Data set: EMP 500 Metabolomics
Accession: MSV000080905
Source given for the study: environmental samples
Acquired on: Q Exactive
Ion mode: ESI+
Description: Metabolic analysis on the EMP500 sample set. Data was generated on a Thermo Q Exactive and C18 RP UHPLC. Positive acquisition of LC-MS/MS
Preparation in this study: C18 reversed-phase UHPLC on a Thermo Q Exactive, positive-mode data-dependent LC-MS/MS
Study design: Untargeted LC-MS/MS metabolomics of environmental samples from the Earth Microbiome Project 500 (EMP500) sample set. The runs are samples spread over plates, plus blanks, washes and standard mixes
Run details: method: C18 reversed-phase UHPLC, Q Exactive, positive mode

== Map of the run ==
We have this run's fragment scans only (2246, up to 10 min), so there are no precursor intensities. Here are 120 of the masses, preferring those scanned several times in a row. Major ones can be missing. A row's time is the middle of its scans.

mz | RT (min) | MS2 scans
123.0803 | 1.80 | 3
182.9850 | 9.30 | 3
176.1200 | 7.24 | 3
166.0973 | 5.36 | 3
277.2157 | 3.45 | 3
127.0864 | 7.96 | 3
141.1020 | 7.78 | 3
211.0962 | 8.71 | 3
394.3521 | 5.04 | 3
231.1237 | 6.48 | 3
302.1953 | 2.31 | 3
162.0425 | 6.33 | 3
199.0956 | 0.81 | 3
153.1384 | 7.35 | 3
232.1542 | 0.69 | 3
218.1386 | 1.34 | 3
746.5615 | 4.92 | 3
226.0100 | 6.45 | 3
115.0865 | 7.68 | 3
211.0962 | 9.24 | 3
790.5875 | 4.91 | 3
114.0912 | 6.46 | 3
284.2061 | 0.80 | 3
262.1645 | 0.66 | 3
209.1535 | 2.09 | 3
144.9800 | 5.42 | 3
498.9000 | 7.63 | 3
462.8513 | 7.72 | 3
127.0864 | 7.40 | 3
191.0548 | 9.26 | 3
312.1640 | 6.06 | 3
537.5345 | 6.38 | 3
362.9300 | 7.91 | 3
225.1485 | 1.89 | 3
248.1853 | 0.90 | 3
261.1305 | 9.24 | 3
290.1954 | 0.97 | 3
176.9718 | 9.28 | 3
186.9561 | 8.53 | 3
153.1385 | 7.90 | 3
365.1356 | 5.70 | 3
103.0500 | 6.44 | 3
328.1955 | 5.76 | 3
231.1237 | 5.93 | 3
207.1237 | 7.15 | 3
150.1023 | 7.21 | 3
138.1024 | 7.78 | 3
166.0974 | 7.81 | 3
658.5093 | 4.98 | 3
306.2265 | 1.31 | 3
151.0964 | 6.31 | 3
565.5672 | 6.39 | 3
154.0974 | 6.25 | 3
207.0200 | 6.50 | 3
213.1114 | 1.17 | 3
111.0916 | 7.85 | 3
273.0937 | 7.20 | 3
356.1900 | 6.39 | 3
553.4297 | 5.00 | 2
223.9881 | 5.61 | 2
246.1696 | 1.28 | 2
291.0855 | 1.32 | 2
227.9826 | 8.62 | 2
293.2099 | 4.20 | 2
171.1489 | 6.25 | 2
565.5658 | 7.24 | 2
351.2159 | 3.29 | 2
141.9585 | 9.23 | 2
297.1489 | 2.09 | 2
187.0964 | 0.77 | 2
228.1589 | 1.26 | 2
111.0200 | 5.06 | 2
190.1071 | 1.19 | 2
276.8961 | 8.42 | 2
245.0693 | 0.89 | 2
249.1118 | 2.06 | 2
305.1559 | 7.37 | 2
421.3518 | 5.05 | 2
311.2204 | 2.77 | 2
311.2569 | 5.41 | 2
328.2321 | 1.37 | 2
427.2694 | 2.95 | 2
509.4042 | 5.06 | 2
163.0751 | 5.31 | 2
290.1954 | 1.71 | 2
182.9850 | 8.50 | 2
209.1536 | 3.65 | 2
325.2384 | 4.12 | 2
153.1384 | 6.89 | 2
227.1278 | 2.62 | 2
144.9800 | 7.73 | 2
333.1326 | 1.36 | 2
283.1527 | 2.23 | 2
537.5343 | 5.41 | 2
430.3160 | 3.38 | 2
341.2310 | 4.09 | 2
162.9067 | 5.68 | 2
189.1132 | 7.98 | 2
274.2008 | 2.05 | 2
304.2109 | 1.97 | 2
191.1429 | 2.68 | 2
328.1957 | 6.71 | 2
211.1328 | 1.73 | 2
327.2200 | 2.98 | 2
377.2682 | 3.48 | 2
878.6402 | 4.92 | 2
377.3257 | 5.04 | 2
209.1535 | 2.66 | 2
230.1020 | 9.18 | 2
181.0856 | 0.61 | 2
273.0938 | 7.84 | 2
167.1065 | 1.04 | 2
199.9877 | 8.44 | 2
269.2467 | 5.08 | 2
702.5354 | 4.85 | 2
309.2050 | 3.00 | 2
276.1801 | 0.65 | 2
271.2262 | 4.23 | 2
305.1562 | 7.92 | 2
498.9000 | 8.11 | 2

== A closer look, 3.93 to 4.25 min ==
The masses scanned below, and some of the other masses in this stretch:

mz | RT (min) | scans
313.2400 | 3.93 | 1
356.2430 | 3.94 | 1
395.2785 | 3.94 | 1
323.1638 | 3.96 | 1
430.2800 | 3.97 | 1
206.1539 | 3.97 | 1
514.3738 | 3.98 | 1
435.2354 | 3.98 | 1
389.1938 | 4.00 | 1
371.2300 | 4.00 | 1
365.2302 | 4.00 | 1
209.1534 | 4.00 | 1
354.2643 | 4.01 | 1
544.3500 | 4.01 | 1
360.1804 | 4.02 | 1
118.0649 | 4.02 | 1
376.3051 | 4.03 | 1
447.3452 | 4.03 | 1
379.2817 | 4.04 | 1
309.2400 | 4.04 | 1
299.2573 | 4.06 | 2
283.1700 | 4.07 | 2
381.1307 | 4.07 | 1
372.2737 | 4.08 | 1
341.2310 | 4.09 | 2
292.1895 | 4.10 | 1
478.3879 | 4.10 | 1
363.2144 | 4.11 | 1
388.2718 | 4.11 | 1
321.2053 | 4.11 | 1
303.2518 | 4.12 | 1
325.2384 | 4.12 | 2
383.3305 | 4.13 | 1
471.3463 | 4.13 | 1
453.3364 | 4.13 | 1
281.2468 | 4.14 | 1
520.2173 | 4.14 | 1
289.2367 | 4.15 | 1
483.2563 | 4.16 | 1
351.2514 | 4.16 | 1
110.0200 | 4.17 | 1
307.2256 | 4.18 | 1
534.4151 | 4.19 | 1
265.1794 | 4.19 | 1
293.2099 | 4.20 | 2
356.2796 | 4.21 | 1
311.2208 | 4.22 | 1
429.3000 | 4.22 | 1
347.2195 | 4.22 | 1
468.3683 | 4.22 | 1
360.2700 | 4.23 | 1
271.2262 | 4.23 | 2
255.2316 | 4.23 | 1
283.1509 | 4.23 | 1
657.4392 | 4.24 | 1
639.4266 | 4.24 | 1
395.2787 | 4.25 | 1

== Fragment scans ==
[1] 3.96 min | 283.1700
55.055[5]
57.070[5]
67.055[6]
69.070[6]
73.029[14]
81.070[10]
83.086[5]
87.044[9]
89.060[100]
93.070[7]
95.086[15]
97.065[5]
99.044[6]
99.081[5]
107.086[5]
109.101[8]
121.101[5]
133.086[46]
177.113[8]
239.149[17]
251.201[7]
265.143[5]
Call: Fragments with one fitting formula: 121.101 C9H13+, 109.101 C8H13+, 95.086 C7H11+, 93.070 C7H9+, 89.060 C4H9O2+, 87.044 C4H7O2+, 81.070 C6H9+, 73.029 C3H5O2+, 69.070 C5H9+, 67.055 C5H7+, 57.070 C4H9+. Commonly read as 89.060 (polyethylene glycol unit), though other structures fit. No confident formula. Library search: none.

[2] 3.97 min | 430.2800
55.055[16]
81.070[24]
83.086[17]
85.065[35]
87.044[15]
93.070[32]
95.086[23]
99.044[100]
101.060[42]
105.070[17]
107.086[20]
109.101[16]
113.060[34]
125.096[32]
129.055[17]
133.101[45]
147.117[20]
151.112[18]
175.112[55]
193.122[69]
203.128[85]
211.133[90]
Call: Likely formula C22H36O7 ([M+NH4]+, ion C22H40NO7+). Confidence 0.95.
Fragment ions:
- 211.133: C12H19O3+
- 203.128: C10H19O4+
- 193.122: C12H17O2+
- 175.112: C12H15O+
- 151.112: C10H15O+
- 147.117: C11H15+
- 133.101: C10H13+
- 129.055: C6H9O3+
- 125.096: C8H13O+
- 113.060: C6H9O2+
- 109.101: C8H13+
- 107.086: C8H11+
- 105.070: C8H9+
- 101.060: C5H9O2+
- 99.044: C5H7O2+
- 95.086: C7H11+
- 93.070: C7H9+
- 87.044: C4H7O2+
- 85.065: C5H9O+
- 83.086: C6H11+
- 81.070: C6H9+
- 55.055: C4H7+

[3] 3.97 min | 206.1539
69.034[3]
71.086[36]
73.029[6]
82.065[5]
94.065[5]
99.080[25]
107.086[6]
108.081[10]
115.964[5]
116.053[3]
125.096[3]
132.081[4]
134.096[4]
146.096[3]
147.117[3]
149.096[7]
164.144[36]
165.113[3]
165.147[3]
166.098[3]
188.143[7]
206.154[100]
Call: Ion formula C13H20NO+; adduct and structure open. Confidence 0.96.
Fragment ions:
- 206.154: precursor
- 188.143: C13H18N+ loss of H2O
- 164.144: C11H18N+ loss of C2H2O
- 149.096: C10H13O+ loss of C3H7N
- 147.117: C11H15+ loss of C2H5NO
- 146.096: C10H12N+ loss of C3H8O
- 134.096: C9H12N+ loss of C4H8O
- 132.081: C9H10N+ loss of C4H10O
- 125.096: C8H13O+ loss of C5H7N
- 108.081: C7H10N+ loss of C6H10O
- 107.086: C8H11+ loss of C5H9NO
- 99.080: C6H11O+
- 94.065: C6H8N+
- 82.065: C5H8N+
- 71.086: C5H11+
- 69.034: C4H5O+

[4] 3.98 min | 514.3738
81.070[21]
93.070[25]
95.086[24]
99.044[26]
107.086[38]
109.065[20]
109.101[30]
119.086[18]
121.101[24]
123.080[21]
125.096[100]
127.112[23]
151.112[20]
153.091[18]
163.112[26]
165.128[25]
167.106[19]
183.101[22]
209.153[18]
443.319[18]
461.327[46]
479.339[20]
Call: Neutral losses: H2O + NH3 to 479.339. Formula candidates: C28H52NO7+ 0.62. If C28H52NO7+: peaks explained: 479.339 C28H47O6+, 461.327 C28H45O5+, 209.153 C13H21O2+, 183.101 C10H15O3+, 167.106 C10H15O2+, 165.128 C11H17O+, 163.112 C11H15O+, 153.091 C9H13O2+, 151.112 C10H15O+, 127.112 C8H15O+, 125.096 C8H13O+, 123.080 C8H11O+, 121.101 C9H13+, 119.086 C9H11+, 109.101 C8H13+, 109.065 C7H9O+, 107.086 C8H11+, 99.044 C5H7O2+, 95.086 C7H11+, 93.070 C7H9+, 81.070 C6H9+. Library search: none.

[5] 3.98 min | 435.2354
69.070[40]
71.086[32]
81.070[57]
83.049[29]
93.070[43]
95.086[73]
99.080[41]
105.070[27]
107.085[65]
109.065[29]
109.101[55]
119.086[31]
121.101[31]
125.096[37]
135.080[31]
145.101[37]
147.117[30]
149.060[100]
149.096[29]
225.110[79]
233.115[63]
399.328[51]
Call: Appears at about the same time as scan 2, and the two masses fit one molecule, C22H36O7, as [M+NH4]+ there and [M+Na]+ here. The ion is then C22H36NaO7+.
Fragment ions:
- 233.115: C12H18NaO3+
- 225.110: C10H18NaO4+
- 149.096: C10H13O+
- 149.060: C9H9O2+
- 147.117: C11H15+
- 145.101: C11H13+
- 135.080: C9H11O+
- 125.096: C8H13O+
- 121.101: C9H13+
- 119.086: C9H11+
- 109.101: C8H13+
- 109.065: C7H9O+
- 107.085: C8H11+
- 105.070: C8H9+
- 99.080: C6H11O+
- 95.086: C7H11+
- 93.070: C7H9+
- 83.049: C5H7O+
- 81.070: C6H9+
- 71.086: C5H11+
- 69.070: C5H9+

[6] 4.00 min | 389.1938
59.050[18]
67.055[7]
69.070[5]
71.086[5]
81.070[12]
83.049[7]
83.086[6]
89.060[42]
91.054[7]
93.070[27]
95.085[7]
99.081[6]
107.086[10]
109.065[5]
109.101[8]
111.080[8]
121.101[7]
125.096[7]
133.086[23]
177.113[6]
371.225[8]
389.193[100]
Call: Likely formula C20H30O6 ([M+Na]+, ion C20H30NaO6+). Confidence 0.77.
Fragment ions:
- 389.193: precursor
- 177.113: C8H17O4+
- 133.086: C6H13O3+
- 125.096: C8H13O+
- 121.101: C9H13+
- 111.080: C7H11O+
- 109.101: C8H13+
- 109.065: C7H9O+
- 107.086: C8H11+
- 99.081: C6H11O+
- 95.085: C7H11+
- 93.070: C7H9+
- 91.054: C7H7+
- 89.060: C4H9O2+
- 83.086: C6H11+
- 83.049: C5H7O+
- 81.070: C6H9+
- 71.086: C5H11+
- 69.070: C5H9+
- 67.055: C5H7+
- 59.050: C3H7O+

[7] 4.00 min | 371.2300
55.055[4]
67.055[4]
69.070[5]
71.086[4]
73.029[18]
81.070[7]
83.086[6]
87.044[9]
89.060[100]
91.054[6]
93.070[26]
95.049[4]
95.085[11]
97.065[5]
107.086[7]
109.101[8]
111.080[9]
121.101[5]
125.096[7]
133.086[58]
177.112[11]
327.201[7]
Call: Fragments with one fitting formula: 109.101 C8H13+, 107.086 C8H11+, 95.085 C7H11+, 93.070 C7H9+, 91.054 C7H7+, 89.060 C4H9O2+, 87.044 C4H7O2+, 83.086 C6H11+, 81.070 C6H9+, 73.029 C3H5O2+. Commonly read as 89.060 (polyethylene glycol unit), though other structures fit. No confident formula. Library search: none.

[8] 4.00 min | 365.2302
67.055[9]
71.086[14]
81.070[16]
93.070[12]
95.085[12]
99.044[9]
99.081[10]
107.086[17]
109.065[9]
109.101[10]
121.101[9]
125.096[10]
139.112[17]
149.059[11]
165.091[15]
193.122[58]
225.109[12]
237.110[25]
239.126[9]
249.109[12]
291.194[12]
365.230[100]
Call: Ion formula C21H33O5+; adduct and structure open. This scan alone may not settle the call. Confidence 0.94.
Fragment ions:
- 365.230: precursor
- 291.194: C18H27O3+ loss of C3H6O2
- 193.122: C12H17O2+
- 165.091: C10H13O2+
- 149.059: C9H9O2+
- 139.112: C9H15O+
- 125.096: C8H13O+
- 121.101: C9H13+
- 109.101: C8H13+
- 109.065: C7H9O+
- 107.086: C8H11+
- 99.081: C6H11O+
- 99.044: C5H7O2+
- 95.085: C7H11+
- 93.070: C7H9+
- 81.070: C6H9+
- 71.086: C5H11+
- 67.055: C5H7+

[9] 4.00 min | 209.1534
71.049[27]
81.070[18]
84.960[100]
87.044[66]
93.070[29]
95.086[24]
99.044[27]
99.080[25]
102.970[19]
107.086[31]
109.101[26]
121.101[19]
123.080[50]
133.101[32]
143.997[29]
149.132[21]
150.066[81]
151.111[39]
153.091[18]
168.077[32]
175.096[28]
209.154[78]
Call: Likely formula C13H20O2 ([M+H]+, ion C13H21O2+). Confidence 0.77.
Candidates for C13H20O2 [M+H]+, with the chance of each:
- CC(=O)C=CC12OC1(C)CCCC2(C)C: 14%
- hydroxy-beta-ionone, CC(=O)C=CC1=C(C)CC(O)CC1(C)C: 9%
- none of these: 77%
Fragment ions:
- 209.154: precursor
- 153.091: C9H13O2+ loss of C4H8
- 151.111: C10H15O+ loss of C3H6O
- 149.132: C11H17+ loss of C2H4O2
- 133.101: C10H13+ loss of C3H8O2
- 123.080: C8H11O+ loss of C5H10O
- 121.101: C9H13+ loss of C4H8O2
- 109.101: C8H13+
- 107.086: C8H11+
- 99.080: C6H11O+
- 99.044: C5H7O2+
- 95.086: C7H11+
- 93.070: C7H9+
- 87.044: C4H7O2+
- 81.070: C6H9+
- 71.049: C4H7O+

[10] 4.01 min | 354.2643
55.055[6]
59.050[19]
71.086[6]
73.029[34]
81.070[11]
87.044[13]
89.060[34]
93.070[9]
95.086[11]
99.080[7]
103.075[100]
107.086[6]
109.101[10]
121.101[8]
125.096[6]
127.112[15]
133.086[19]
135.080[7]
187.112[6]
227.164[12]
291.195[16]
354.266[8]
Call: Likely formula C20H32O4 ([M+NH4]+, ion C20H36NO4+). Confidence 0.81.
Fragment ions:
- 354.266: precursor
- 291.195: C18H27O3+
- 227.164: C13H23O3+
- 187.112: C13H15O+
- 135.080: C9H11O+
- 127.112: C8H15O+
- 125.096: C8H13O+
- 121.101: C9H13+
- 109.101: C8H13+
- 107.086: C8H11+
- 103.075: C5H11O2+
- 99.080: C6H11O+
- 95.086: C7H11+
- 93.070: C7H9+
- 87.044: C4H7O2+
- 81.070: C6H9+
- 73.029: C3H5O2+
- 71.086: C5H11+
- 59.050: C3H7O+
- 55.055: C4H7+

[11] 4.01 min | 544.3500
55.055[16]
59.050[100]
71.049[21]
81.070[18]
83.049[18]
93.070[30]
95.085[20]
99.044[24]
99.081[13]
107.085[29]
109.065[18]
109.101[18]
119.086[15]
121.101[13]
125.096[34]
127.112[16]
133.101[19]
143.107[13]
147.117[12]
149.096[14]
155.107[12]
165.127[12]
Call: Likely formula C28H46O9 ([M+NH4]+, ion C28H50NO9+). Confidence 0.81.
Fragment ions:
- 165.127: C11H17O+
- 155.107: C9H15O2+
- 149.096: C10H13O+
- 147.117: C11H15+
- 143.107: C8H15O2+
- 133.101: C10H13+
- 127.112: C8H15O+
- 125.096: C8H13O+
- 121.101: C9H13+
- 119.086: C9H11+
- 109.101: C8H13+
- 109.065: C7H9O+
- 107.085: C8H11+
- 99.081: C6H11O+
- 99.044: C5H7O2+
- 95.085: C7H11+
- 93.070: C7H9+
- 83.049: C5H7O+
- 81.070: C6H9+
- 71.049: C4H7O+
- 59.050: C3H7O+
- 55.055: C4H7+

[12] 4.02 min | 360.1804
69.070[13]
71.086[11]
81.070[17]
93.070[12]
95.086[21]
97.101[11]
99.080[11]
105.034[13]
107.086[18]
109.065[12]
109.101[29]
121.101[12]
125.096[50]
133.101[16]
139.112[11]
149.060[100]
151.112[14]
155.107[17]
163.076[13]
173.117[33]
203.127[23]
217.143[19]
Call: Likely formula C20H22O5 ([M+NH4]+, ion C20H26NO5+). Confidence 0.72.
Fragment ions:
- 217.143: C11H21O4+
- 203.127: C10H19O4+
- 173.117: C9H17O3+
- 163.076: C10H11O2+
- 155.107: C9H15O2+
- 151.112: C10H15O+
- 149.060: C9H9O2+
- 139.112: C9H15O+
- 133.101: C10H13+
- 125.096: C8H13O+
- 121.101: C9H13+
- 109.101: C8H13+
- 109.065: C7H9O+
- 107.086: C8H11+
- 105.034: C7H5O+
- 99.080: C6H11O+
- 97.101: C7H13+
- 95.086: C7H11+
- 93.070: C7H9+
- 81.070: C6H9+
- 71.086: C5H11+
- 69.070: C5H9+

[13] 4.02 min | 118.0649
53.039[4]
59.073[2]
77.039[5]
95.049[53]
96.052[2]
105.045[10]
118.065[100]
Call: Tentative composition C8H8N+.

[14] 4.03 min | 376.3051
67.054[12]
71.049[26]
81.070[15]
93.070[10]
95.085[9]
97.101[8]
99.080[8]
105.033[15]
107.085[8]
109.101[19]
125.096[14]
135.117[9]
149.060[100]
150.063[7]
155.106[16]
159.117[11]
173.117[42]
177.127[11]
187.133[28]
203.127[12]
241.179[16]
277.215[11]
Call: Likely formula C20H38O5 ([M+NH4]+, ion C20H42NO5+). Confidence 0.86. Class: Fatty Acyls.
Fragment ions:
- 277.215: C18H29O2+
- 203.127: C10H19O4+
- 187.133: C10H19O3+
- 177.127: C12H17O+
- 173.117: C9H17O3+
- 159.117: C12H15+
- 155.106: C9H15O2+
- 149.060: C9H9O2+
- 135.117: C10H15+
- 125.096: C8H13O+
- 109.101: C8H13+
- 107.085: C8H11+
- 105.033: C7H5O+
- 99.080: C6H11O+
- 97.101: C7H13+
- 95.085: C7H11+
- 93.070: C7H9+
- 81.070: C6H9+
- 71.049: C4H7O+
- 67.054: C5H7+

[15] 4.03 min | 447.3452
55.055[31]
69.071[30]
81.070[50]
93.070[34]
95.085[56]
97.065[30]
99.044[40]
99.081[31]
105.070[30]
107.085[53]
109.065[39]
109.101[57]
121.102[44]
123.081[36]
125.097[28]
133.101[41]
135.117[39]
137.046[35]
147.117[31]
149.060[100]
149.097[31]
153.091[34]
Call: Fragments with one fitting formula: 149.097 C10H13O+, 147.117 C11H15+, 135.117 C10H15+, 133.101 C10H13+, 125.097 C8H13O+, 123.081 C8H11O+, 121.102 C9H13+, 109.101 C8H13+, 109.065 C7H9O+, 107.085 C8H11+, 105.070 C8H9+, 99.081 C6H11O+, 99.044 C5H7O2+, 97.065 C6H9O+, 95.085 C7H11+, 93.070 C7H9+, 81.070 C6H9+, 69.071 C5H9+, 55.055 C4H7+. No confident formula. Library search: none.

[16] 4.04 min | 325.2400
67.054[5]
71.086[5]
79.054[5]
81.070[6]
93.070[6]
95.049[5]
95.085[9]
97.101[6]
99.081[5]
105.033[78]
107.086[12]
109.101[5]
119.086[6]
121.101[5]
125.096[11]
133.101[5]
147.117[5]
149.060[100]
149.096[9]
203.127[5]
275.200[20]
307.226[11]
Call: Fragments with one fitting formula: 119.086 C9H11+, 109.101 C8H13+, 107.086 C8H11+, 97.101 C7H13+, 95.085 C7H11+, 93.070 C7H9+, 81.070 C6H9+, 79.054 C6H7+, 67.054 C5H7+. No confident formula. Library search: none.

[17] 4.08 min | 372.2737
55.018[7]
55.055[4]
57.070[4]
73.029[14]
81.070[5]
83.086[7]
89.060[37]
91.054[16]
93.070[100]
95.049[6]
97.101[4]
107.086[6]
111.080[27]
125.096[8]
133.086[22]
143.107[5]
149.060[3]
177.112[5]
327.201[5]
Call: Likely formula C20H34O5 ([M+NH4]+, ion C20H38NO5+). Confidence 0.97.
Fragment ions:
- 143.107: C8H15O2+
- 125.096: C8H13O+
- 111.080: C7H11O+
- 107.086: C8H11+
- 97.101: C7H13+
- 95.049: C6H7O+
- 93.070: C7H9+
- 91.054: C7H7+
- 83.086: C6H11+
- 81.070: C6H9+
- 73.029: C3H5O2+
- 57.070: C4H9+
- 55.055: C4H7+
- 55.018: C3H3O+

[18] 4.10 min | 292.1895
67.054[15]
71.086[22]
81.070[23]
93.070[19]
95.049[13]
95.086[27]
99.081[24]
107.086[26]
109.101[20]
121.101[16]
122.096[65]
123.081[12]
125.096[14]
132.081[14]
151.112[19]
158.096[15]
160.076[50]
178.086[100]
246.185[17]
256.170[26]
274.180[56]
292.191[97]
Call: Likely formula C17H25NO3 ([M+H]+, ion C17H26NO3+). Confidence 0.78.
Fragment ions:
- 292.191: precursor
- 274.180: C17H24NO2+ loss of H2O
- 256.170: C17H22NO+ loss of 2 H2O
- 246.185: C16H24NO+ loss of CH2O2
- 178.086: C10H12NO2+
- 160.076: C10H10NO+
- 158.096: C11H12N+
- 151.112: C10H15O+
- 132.081: C9H10N+
- 125.096: C8H13O+
- 123.081: C8H11O+
- 122.096: C8H12N+
- 121.101: C9H13+
- 109.101: C8H13+
- 107.086: C8H11+
- 99.081: C6H11O+
- 95.086: C7H11+
- 95.049: C6H7O+
- 93.070: C7H9+
- 81.070: C6H9+
- 71.086: C5H11+
- 67.054: C5H7+

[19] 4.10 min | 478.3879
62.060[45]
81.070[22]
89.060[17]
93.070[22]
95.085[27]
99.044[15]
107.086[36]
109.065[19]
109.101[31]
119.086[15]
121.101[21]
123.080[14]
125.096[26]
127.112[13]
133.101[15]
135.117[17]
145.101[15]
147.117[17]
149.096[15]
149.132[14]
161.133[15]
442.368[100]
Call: Tentative composition C29H52NO4+. Confidence 0.83.
Fragment ions:
- 442.368: C29H48NO2+ loss of 2 H2O
- 161.133: C12H17+
- 149.132: C11H17+
- 149.096: C10H13O+
- 147.117: C11H15+
- 145.101: C11H13+
- 135.117: C10H15+
- 133.101: C10H13+
- 127.112: C8H15O+
- 125.096: C8H13O+
- 123.080: C8H11O+
- 121.101: C9H13+
- 119.086: C9H11+
- 109.101: C8H13+
- 109.065: C7H9O+
- 107.086: C8H11+
- 99.044: C5H7O2+
- 95.085: C7H11+
- 93.070: C7H9+
- 81.070: C6H9+
- 62.060: C2H8NO+

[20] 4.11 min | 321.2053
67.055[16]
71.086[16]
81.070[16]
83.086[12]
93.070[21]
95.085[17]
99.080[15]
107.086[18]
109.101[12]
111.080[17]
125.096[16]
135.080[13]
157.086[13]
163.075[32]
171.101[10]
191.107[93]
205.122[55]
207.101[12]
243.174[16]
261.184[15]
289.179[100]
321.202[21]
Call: Ion formula C19H29O4+; adduct and structure open. Confidence 0.99.
Fragment ions:
- 321.202: precursor
- 289.179: C18H25O3+ loss of CH4O
- 261.184: C17H25O2+ loss of C2H4O2
- 243.174: C17H23O+ loss of C2H6O3
- 207.101: C12H15O3+
- 205.122: C13H17O2+
- 191.107: C12H15O2+
- 171.101: C9H15O3+
- 163.075: C10H11O2+
- 157.086: C8H13O3+
- 135.080: C9H11O+
- 125.096: C8H13O+
- 111.080: C7H11O+
- 109.101: C8H13+
- 107.086: C8H11+
- 99.080: C6H11O+
- 95.085: C7H11+
- 93.070: C7H9+
- 83.086: C6H11+
- 81.070: C6H9+
- 71.086: C5H11+
- 67.055: C5H7+

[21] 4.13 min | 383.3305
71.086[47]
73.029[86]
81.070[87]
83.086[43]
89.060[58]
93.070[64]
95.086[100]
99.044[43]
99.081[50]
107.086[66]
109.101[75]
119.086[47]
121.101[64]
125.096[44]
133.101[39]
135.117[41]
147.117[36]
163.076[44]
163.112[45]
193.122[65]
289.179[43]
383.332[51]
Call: Tentative composition C27H43O+. Confidence 0.89.
Fragment ions:
- 383.332: precursor
- 163.112: C11H15O+
- 147.117: C11H15+
- 135.117: C10H15+
- 133.101: C10H13+
- 125.096: C8H13O+
- 121.101: C9H13+
- 119.086: C9H11+
- 109.101: C8H13+
- 107.086: C8H11+
- 99.081: C6H11O+
- 95.086: C7H11+
- 93.070: C7H9+
- 83.086: C6H11+
- 81.070: C6H9+
- 71.086: C5H11+

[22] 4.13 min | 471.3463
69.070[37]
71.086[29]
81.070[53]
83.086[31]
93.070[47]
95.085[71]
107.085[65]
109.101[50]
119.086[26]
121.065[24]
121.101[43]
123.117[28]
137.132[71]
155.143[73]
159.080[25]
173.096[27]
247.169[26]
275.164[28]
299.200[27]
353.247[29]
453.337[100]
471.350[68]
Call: Ion formula C30H47O4+; adduct and structure open. Confidence 1.00.
Fragment ions:
- 471.350: precursor
- 453.337: C30H45O3+ loss of H2O
- 353.247: C24H33O2+
- 299.200: C20H27O2+
- 275.164: C17H23O3+
- 247.169: C16H23O2+
- 173.096: C12H13O+
- 159.080: C11H11O+
- 155.143: C10H19O+
- 137.132: C10H17+
- 123.117: C9H15+
- 121.101: C9H13+
- 121.065: C8H9O+
- 119.086: C9H11+
- 109.101: C8H13+
- 107.085: C8H11+
- 95.085: C7H11+
- 93.070: C7H9+
- 83.086: C6H11+
- 81.070: C6H9+
- 71.086: C5H11+
- 69.070: C5H9+

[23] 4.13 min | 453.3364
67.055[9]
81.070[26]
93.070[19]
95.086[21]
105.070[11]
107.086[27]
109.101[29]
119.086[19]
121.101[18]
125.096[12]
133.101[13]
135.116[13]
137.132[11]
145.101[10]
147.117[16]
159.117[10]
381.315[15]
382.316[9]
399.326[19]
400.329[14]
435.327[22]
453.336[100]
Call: Ion formula C30H45O3+; adduct and structure open. Confidence 1.00.
Fragment ions:
- 453.336: precursor
- 435.327: C30H43O2+ loss of H2O
- 399.326: C27H43O2+ loss of C3H2O
- 381.315: C27H41O+ loss of C3H4O2
- 159.117: C12H15+
- 147.117: C11H15+
- 145.101: C11H13+
- 137.132: C10H17+
- 135.116: C10H15+
- 133.101: C10H13+
- 125.096: C8H13O+
- 121.101: C9H13+
- 119.086: C9H11+
- 109.101: C8H13+
- 107.086: C8H11+
- 105.070: C8H9+
- 95.086: C7H11+
- 93.070: C7H9+
- 81.070: C6H9+
- 67.055: C5H7+

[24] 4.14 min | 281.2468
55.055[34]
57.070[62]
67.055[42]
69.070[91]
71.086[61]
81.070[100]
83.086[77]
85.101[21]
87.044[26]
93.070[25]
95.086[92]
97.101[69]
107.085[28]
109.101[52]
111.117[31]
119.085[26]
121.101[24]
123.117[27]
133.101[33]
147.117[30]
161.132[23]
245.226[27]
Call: Ion formula C18H33O2+; adduct and structure open. Confidence 1.00. Class: Fatty Acyls.
Fragment ions:
- 245.226: C18H29+ loss of 2 H2O
- 147.117: C11H15+
- 133.101: C10H13+
- 123.117: C9H15+
- 121.101: C9H13+
- 119.085: C9H11+
- 111.117: C8H15+
- 109.101: C8H13+
- 107.085: C8H11+
- 97.101: C7H13+
- 95.086: C7H11+
- 93.070: C7H9+
- 87.044: C4H7O2+
- 85.101: C6H13+
- 83.086: C6H11+
- 81.070: C6H9+
- 71.086: C5H11+
- 69.070: C5H9+
- 67.055: C5H7+
- 57.070: C4H9+
- 55.055: C4H7+

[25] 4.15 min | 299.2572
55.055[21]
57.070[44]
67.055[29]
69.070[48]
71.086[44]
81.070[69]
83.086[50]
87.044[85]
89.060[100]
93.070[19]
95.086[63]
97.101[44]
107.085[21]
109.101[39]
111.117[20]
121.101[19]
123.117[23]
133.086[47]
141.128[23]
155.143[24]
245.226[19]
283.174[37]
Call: Ion formula C18H35O3+; adduct and structure open. Confidence 1.00.
Fragment ions:
- 245.226: C18H29+ loss of 3 H2O
- 155.143: C10H19O+
- 141.128: C9H17O+
- 123.117: C9H15+
- 121.101: C9H13+
- 111.117: C8H15+
- 109.101: C8H13+
- 107.085: C8H11+
- 97.101: C7H13+
- 95.086: C7H11+
- 93.070: C7H9+
- 87.044: C4H7O2+
- 83.086: C6H11+
- 81.070: C6H9+
- 71.086: C5H11+
- 69.070: C5H9+
- 67.055: C5H7+
- 57.070: C4H9+
- 55.055: C4H7+

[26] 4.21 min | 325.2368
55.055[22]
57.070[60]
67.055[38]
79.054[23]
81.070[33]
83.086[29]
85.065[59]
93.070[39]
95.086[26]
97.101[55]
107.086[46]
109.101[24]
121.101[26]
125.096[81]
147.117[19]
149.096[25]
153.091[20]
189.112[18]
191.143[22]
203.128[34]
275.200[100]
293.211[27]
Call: Ion formula C19H33O4+; adduct and structure open. Confidence 1.00.
Fragment ions:
- 293.211: C18H29O3+ loss of CH4O
- 275.200: C18H27O2+
- 203.128: C10H19O4+
- 191.143: C13H19O+
- 189.112: C9H17O4+
- 153.091: C9H13O2+
- 149.096: C10H13O+
- 147.117: C11H15+
- 125.096: C8H13O+
- 121.101: C9H13+
- 109.101: C8H13+
- 107.086: C8H11+
- 97.101: C7H13+
- 95.086: C7H11+
- 93.070: C7H9+
- 85.065: C5H9O+
- 83.086: C6H11+
- 81.070: C6H9+
- 79.054: C6H7+
- 67.055: C5H7+
- 57.070: C4H9+
- 55.055: C4H7+

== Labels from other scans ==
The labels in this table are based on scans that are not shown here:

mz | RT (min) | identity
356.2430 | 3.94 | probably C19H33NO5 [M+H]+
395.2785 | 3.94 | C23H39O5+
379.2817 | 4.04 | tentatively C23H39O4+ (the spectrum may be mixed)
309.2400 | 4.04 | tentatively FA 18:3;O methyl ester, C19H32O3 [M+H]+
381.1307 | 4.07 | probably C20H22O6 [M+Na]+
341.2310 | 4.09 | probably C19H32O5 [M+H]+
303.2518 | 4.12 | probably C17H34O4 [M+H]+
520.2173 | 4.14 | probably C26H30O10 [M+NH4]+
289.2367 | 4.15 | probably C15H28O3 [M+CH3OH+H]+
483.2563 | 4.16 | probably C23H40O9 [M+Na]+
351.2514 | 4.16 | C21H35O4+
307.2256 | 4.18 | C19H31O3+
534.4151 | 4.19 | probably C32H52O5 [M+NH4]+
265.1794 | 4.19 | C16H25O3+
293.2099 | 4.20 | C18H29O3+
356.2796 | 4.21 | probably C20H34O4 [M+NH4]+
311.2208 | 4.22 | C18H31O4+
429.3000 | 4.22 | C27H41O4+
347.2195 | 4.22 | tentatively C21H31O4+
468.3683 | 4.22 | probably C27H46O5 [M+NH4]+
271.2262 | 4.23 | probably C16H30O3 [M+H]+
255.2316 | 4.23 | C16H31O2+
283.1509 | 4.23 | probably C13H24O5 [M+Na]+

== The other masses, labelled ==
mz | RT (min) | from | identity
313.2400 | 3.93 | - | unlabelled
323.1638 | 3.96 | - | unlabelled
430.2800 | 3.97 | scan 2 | probably C22H36O7 [M+NH4]+
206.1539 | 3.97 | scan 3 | C13H20NO+
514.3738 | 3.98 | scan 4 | unlabelled
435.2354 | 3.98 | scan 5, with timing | probably [M+Na]+ of the molecule that gives 430.2800 (C22H36O7)
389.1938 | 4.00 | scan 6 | probably C20H30O6 [M+Na]+
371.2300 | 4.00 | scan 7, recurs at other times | unlabelled (perhaps background, or a peak's tail)
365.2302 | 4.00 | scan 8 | probably C21H33O5+
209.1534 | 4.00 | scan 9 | probably C13H20O2 [M+H]+
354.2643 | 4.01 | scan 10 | probably C20H32O4 [M+NH4]+
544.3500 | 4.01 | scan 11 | probably C28H46O9 [M+NH4]+
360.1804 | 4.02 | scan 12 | probably C20H22O5 [M+NH4]+
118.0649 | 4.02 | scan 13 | tentatively C8H8N+
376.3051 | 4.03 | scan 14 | probably C20H38O5 [M+NH4]+
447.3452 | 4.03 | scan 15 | unlabelled
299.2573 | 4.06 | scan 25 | C18H35O3+
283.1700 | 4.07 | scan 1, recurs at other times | unlabelled (perhaps background, or a peak's tail)
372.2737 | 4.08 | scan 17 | probably C20H34O5 [M+NH4]+
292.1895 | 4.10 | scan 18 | probably C17H25NO3 [M+H]+
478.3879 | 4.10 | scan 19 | tentatively C29H52NO4+
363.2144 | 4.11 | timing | probably [M+Na]+ of the molecule that gives 341.2310 (C19H32O5)
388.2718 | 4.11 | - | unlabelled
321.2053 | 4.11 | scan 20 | C19H29O4+
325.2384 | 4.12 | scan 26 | C19H33O4+
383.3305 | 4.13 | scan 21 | tentatively C27H43O+
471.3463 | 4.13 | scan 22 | C30H47O4+
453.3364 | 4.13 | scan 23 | C30H45O3+
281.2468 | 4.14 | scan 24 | C18H33O2+
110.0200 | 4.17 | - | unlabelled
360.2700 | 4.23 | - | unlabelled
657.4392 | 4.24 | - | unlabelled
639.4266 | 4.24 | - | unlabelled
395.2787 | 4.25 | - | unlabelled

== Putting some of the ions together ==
- At 3.97 min, 2 masses probably come from one molecule, C22H36O7: 430.2800 [M+NH4]+ and 435.2354 [M+Na]+.
- At 4.09 min, 2 masses probably come from one molecule, C19H32O5: 341.2310 [M+H]+ and 363.2144 [M+Na]+.